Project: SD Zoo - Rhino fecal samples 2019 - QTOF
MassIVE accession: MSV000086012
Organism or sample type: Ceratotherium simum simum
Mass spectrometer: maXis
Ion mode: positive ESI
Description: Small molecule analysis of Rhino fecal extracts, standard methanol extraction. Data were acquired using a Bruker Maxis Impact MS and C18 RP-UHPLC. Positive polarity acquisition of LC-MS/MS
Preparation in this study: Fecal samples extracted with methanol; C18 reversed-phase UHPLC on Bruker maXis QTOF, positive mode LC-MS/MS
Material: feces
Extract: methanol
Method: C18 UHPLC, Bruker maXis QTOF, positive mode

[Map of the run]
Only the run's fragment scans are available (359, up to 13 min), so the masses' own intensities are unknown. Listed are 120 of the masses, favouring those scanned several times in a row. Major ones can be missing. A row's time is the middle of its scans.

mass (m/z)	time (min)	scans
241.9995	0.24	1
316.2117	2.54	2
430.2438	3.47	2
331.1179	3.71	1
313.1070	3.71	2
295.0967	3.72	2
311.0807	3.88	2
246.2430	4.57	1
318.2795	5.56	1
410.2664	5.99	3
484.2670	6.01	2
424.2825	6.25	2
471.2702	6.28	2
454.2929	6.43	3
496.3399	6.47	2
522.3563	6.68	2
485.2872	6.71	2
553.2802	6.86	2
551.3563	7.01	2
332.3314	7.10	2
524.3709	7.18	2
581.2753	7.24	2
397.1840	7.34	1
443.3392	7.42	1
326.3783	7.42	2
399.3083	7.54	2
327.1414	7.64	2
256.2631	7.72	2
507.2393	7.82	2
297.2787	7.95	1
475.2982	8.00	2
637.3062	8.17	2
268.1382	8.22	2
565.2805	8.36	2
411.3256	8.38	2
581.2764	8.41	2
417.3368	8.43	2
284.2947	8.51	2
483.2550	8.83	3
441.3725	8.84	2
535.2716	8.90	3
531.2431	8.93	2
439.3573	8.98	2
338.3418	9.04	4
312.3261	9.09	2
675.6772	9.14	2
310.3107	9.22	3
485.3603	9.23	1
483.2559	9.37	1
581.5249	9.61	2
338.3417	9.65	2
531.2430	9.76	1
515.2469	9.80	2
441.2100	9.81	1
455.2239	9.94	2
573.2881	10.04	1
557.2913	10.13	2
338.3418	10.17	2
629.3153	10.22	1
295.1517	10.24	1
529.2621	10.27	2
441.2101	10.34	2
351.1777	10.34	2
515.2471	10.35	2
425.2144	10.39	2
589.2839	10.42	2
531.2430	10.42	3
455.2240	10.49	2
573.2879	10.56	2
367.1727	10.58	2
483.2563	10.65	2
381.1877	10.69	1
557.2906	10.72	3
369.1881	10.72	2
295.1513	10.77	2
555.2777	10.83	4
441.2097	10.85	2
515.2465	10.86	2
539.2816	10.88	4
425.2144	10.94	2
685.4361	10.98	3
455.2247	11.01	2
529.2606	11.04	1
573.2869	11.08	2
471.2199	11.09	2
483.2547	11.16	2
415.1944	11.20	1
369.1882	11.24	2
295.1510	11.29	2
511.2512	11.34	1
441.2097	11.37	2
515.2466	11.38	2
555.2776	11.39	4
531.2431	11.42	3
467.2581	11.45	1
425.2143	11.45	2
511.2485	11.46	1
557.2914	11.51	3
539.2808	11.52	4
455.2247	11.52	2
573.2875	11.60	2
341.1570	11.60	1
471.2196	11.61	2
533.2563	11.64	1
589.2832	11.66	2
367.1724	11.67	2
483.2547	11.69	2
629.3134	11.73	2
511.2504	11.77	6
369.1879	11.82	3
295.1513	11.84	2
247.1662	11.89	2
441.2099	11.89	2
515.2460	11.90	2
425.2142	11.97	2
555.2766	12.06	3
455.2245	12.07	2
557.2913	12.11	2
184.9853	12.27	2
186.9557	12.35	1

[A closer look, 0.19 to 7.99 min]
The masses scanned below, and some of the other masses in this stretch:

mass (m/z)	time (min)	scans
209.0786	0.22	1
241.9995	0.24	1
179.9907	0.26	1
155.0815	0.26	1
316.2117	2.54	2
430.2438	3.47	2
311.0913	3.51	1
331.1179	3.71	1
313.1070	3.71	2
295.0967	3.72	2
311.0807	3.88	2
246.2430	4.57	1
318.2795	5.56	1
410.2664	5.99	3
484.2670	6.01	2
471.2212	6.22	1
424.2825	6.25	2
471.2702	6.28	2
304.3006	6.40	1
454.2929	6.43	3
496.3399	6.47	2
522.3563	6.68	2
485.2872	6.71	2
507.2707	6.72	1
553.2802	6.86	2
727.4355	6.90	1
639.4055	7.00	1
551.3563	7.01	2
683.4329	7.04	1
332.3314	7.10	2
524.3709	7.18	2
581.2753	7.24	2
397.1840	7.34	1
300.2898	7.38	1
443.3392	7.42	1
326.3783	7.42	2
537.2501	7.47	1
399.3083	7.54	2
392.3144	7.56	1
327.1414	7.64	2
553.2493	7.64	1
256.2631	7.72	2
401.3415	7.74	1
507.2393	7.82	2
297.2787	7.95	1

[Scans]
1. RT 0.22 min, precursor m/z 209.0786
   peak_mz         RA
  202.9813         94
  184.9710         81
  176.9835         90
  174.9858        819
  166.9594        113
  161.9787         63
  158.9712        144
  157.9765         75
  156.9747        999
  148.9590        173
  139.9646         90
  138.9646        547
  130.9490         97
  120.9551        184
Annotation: Likely inorganic or metal-containing ion.

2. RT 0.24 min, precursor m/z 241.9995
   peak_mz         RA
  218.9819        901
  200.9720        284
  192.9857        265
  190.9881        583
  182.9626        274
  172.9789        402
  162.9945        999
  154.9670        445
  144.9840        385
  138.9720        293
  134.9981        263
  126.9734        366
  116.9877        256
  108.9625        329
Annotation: Likely inorganic or metal-containing ion.

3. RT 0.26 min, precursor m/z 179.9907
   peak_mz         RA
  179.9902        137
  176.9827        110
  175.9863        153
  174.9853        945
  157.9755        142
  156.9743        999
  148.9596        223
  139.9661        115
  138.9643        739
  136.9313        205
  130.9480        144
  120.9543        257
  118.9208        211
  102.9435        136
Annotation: Likely inorganic or metal-containing ion.

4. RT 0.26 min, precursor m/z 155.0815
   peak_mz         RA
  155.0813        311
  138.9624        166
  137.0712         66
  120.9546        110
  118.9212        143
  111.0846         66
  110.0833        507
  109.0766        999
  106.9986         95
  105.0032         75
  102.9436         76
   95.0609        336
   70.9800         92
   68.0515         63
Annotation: Likely formula C7H10N2O2 ([M+H]+, ion C7H11N2O2+). A better scan would help confirm this.
Assigned peaks: 95.0609 C5H7N2+; 109.0766 C6H9N2+; 155.0813 C7H11N2O2+ (precursor)
Structure candidates for C7H10N2O2 [M+H]+, most likely first: 3-(3-methylimidazol-4-yl)propanoic acid, Cn1cncc1CCC(=O)O: 0.14; other: 0.86

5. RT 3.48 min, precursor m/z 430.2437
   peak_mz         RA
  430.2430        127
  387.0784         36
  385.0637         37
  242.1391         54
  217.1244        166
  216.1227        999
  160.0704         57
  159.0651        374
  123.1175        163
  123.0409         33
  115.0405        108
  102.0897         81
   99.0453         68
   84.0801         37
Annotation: Likely COC(=O)CCC(=O)OCCN1C(C)(C)CC(OC(=O)CCC(=O)OC)CC1(C)C (C21H35NO8, [M+H]+). Class: Carboxylic acids and derivatives.
Assigned peaks: 123.1175 C9H15+; 159.0651 C7H11O4+ (piece *CCOC(=O)CCC(=O)OC); 216.1227 C10H18NO4+; 242.1391 C12H20NO4+; 430.2430 C21H36NO8+ (precursor)
Structure candidates for C21H35NO8 [M+H]+, most likely first: COC(=O)CCC(=O)OCCN1C(C)(C)CC(OC(=O)CCC(=O)OC)CC1(C)C: 0.78; other: 0.22

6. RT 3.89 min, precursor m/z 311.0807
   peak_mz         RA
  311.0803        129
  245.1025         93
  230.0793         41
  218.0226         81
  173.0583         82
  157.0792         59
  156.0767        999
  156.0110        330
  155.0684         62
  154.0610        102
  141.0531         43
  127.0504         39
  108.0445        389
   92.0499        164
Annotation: Likely Sulfadimethoxine, COc1cc(NS(=O)(=O)c2ccc(N)cc2)nc(OC)n1 (C12H14N4O4S, [M+H]+). Class: Benzene and substituted derivatives.
Assigned peaks: 92.0499 C6H6N+ (piece *c1ccc(N)cc1); 108.0445 C6H6NO+; 154.0610 C6H8N3O2+ (piece *Nc1cc(OC)nc(OC)n1); 156.0110 C6H6NO2S+ (piece *S(=O)(=O)c1ccc(N)cc1); 156.0767 C6H10N3O2+ (piece *Nc1cc(OC)nc(OC)n1); 218.0226 C6H8N3O4S+ (piece *S(=O)(=O)Nc1cc(OC)nc(OC)n1); 245.1025 C12H13N4O2+; 311.0803 C12H15N4O4S+ (precursor)
Structure candidates for C12H14N4O4S [M+H]+, most likely first: Sulfadimethoxine, COc1cc(NS(=O)(=O)c2ccc(N)cc2)nc(OC)n1: 0.79; sulphamoprine, COc1cc(OC)nc(NS(=O)(=O)c2ccc(N)cc2)n1: 0.09; Sulfadoxine, COc1ncnc(NS(=O)(=O)c2ccc(N)cc2)c1OC: 0.05; other: 0.07

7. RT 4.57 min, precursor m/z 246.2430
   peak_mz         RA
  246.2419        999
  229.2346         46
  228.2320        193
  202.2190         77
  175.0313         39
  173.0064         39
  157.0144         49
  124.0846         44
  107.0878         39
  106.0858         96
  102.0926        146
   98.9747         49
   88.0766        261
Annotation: Ion formula C14H32NO2+; adduct and structure open. A better scan would help confirm this.
Assigned peaks: 228.2320 C14H30NO+; 246.2419 C14H32NO2+ (precursor)

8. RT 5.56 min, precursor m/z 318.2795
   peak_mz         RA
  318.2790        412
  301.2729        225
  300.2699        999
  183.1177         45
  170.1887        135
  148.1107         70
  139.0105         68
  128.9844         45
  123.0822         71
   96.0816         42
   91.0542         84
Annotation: Losses from the precursor: H2O to 300.2699. Candidate ion formulas, none certain: C21H36NO+ 0.97. Top candidate: [M+H]+ of C21H35NO. Assuming C21H36NO+: assigned ions: 300.2699 C21H34N+, 148.1107 C10H14N+, 96.0816 C6H10N+, 91.0542 C7H7+. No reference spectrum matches.

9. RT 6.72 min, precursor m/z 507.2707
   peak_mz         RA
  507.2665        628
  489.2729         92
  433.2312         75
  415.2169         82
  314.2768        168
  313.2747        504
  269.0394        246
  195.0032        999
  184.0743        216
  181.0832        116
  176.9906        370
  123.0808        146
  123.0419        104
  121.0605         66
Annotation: Likely the lipid LPG 16:0 (C22H45O9P, [M+Na]+).
Assigned peaks: 123.0808 C8H11O+; 195.0032 C3H9NaO6P+; 313.2747 C19H37O3+; 433.2312 C19H39NaO7P+; 507.2665 C22H45NaO9P+ (precursor)

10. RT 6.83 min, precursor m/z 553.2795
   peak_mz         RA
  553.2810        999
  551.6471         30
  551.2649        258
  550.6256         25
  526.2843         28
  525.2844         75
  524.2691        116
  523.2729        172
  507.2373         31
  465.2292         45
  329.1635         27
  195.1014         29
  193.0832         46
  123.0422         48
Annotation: Tentative composition C30H42NaO8+. A better scan would help confirm this.

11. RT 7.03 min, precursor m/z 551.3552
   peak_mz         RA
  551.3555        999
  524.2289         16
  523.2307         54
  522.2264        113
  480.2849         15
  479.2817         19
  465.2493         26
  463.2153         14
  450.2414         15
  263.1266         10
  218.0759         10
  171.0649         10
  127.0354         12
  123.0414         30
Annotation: Ion formula C29H52NaO8+; adduct and structure open. A better scan would help confirm this.

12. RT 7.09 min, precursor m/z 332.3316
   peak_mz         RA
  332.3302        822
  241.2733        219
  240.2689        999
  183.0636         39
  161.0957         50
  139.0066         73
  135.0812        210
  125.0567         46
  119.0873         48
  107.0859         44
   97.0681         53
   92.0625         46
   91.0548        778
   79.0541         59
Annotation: [M]+ of C23H42N; a weak lead is dodecyl-[(4-ethylphenyl)methyl]-dimethylazanium, CCCCCCCCCCCC[N+](C)(C)Cc1ccc(CC)cc1 or something close to it. A better scan would help confirm this.
Assigned peaks: 79.0541 C6H7+; 91.0548 C7H7+; 107.0859 C8H11+; 240.2689 C16H34N+; 332.3302 C23H42N+ (precursor)

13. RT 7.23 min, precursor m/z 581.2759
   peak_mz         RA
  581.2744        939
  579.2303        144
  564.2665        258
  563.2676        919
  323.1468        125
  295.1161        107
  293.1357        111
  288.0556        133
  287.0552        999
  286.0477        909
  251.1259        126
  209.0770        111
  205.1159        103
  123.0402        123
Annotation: Losses from the precursor: H2O to 563.2676. No formula scored well. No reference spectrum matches.

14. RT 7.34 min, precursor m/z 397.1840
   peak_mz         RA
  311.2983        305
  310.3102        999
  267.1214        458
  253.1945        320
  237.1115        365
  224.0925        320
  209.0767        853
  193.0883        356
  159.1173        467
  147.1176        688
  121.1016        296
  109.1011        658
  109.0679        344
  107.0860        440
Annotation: Tentative composition C18H30NaO8+. A better scan would help confirm this.
Assigned peaks: 107.0860 C8H11+; 109.1011 C8H13+; 121.1016 C9H13+; 147.1176 C11H15+; 159.1173 C12H15+

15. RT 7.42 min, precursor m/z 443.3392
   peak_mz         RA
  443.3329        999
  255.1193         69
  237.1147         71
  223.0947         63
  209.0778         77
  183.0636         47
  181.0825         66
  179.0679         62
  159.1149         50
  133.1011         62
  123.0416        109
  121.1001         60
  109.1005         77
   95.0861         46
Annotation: Small ions: 133.1011 C10H13+, 95.0861 C7H11+. No formula scored well. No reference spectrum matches.

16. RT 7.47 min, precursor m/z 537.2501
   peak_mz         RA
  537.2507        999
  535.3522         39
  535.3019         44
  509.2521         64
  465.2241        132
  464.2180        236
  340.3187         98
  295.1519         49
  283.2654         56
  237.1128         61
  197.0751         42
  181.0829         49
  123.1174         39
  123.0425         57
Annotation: Tentative composition C32H33N4O4+. A better scan would help confirm this.

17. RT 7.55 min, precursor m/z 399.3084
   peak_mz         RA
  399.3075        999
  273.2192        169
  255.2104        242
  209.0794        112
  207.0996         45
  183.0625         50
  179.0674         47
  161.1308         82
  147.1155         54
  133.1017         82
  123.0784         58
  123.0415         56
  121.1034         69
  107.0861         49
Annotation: Small ions: 133.1017 C10H13+, 107.0861 C8H11+. No formula scored well. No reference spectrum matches.

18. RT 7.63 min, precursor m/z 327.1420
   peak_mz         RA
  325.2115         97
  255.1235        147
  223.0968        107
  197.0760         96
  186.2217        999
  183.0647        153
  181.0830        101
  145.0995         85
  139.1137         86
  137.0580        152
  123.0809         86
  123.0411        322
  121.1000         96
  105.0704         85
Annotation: Tentative composition C14H24NaO7+. The call may need more than this one scan.

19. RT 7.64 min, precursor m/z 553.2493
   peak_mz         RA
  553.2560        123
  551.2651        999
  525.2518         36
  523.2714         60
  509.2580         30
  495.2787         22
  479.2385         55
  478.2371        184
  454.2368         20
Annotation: Tentative composition C32H33N4O5+. A better scan would help confirm this. Some main peaks are unassigned, so the spectrum may be mixed.

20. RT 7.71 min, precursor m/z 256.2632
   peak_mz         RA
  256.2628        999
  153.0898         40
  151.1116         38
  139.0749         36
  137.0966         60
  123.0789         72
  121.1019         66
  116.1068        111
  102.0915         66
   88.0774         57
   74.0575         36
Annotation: Ion formula C16H34NO+; adduct and structure open. A better scan would help confirm this.

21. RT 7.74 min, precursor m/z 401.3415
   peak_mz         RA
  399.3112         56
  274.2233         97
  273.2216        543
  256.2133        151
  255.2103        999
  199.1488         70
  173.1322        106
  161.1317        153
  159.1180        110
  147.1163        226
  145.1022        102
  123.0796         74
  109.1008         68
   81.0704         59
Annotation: Likely formula C27H44O2 ([M+H]+, ion C27H45O2+). Class: Steroids and steroid derivatives.
Assigned peaks: 81.0704 C6H9+; 109.1008 C8H13+; 123.0796 C8H11O+; 145.1022 C11H13+; 147.1163 C11H15+; 159.1180 C12H15+; 161.1317 C12H17+; 173.1322 C13H17+; 199.1488 C15H19+; 255.2103 C19H27+; 273.2216 C19H29O+
Structure candidates, most likely first: C=C(C)CCC1OC2CC3C4CCC5CC(O)CCC5(C)C4CCC3(C)C2C1C as [M+H]+: 0.28; CC(CO)CCC1OC2CC3C4CCC5CC(O)CCC5(C)C4CCC3(C)C2C1C as [M+H-H2O]+: 0.06; CC(CO)CCC1OC2CC3C4CC=C5CCCCC5(C)C4CCC3(C)C2C1C as [M+H]+: 0.05; Sapogenins, CC1CCC2(OC1)OC1CC3C4CCC5CCCCC5(C)C4CCC3(C)C1C2C as [M+H]+: 0.04; other: 0.57

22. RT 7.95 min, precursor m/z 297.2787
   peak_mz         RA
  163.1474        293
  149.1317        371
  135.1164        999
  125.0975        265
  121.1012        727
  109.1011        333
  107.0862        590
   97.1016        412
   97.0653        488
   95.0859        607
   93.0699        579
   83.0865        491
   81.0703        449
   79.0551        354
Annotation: A weak lead: FA 18:1 methyl ester, C19H36O2, [M+H]+.
Assigned peaks: 79.0551 C6H7+; 81.0703 C6H9+; 83.0865 C6H11+; 93.0699 C7H9+; 95.0859 C7H11+; 97.0653 C6H9O+; 97.1016 C7H13+; 107.0862 C8H11+; 109.1011 C8H13+; 121.1012 C9H13+; 135.1164 C10H15+; 149.1317 C11H17+; 163.1474 C12H19+

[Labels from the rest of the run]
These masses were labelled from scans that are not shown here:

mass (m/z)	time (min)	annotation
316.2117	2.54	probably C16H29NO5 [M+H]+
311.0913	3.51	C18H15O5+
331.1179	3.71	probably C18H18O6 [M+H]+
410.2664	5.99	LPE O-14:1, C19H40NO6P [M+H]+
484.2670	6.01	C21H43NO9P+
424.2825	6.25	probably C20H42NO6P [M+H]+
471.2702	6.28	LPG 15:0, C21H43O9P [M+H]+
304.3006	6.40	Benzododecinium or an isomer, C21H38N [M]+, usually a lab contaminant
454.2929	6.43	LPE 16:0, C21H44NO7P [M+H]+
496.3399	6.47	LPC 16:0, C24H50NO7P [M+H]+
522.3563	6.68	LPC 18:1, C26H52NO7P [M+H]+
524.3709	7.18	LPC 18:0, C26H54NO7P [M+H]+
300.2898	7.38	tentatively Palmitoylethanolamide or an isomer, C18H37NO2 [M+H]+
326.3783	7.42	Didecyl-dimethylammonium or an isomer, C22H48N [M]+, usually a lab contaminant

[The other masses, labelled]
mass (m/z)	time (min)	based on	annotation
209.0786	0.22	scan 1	probably an inorganic or metal-containing ion
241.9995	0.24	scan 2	probably an inorganic or metal-containing ion
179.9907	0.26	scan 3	probably an inorganic or metal-containing ion
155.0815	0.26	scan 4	probably C7H10N2O2 [M+H]+
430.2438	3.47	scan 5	likely COC(=O)CCC(=O)OCCN1C(C)(C)CC(OC(=O)CCC(=O)OC)CC1(C)C, C21H35NO8 [M+H]+, usually a lab contaminant
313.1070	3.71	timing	probably [M+H-H2O]+ of the molecule that gives 331.1179 (C18H18O6)
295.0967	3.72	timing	probably [M+H-2H2O]+ of the molecule that gives 331.1179 (C18H18O6)
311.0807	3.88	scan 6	likely Sulfadimethoxine, C12H14N4O4S [M+H]+, often an added standard
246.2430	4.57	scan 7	probably C14H32NO2+
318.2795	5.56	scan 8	unassigned
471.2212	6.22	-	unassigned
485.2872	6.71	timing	probably [M+H]+ of the molecule that gives 507.2707 (likely LPG 16:0)
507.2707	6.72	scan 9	likely LPG 16:0, C22H45O9P [M+Na]+
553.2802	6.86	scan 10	tentatively C30H42NaO8+
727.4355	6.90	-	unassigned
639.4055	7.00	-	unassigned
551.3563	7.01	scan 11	probably C29H52NaO8+
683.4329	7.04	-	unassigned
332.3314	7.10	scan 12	tentatively dodecyl-[(4-ethylphenyl)methyl]-dimethylazanium or an isomer, C23H42N [M]+, usually a lab contaminant
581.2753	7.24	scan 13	unassigned
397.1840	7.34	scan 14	tentatively C18H30NaO8+
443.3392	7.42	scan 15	unassigned
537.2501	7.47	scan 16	tentatively C32H33N4O4+
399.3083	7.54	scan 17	unassigned
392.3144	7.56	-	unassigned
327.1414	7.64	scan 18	tentatively C14H24NaO7+
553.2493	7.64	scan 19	tentatively C32H33N4O5+ (the spectrum may be mixed)
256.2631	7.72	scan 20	probably C16H34NO+
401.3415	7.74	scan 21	probably C27H44O2 [M+H]+
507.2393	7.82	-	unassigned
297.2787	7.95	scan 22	tentatively FA 18:1 methyl ester, C19H36O2 [M+H]+

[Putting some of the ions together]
- At 3.71 min, 3 masses probably come from one molecule, C18H18O6: 331.1179 [M+H]+, 313.1070 [M+H-H2O]+ and 295.0967 [M+H-2H2O]+.
- At 6.72 min, 2 masses probably come from one molecule, likely LPG 16:0 (C22H45O9P): 507.2707 [M+Na]+ and 485.2872 [M+H]+.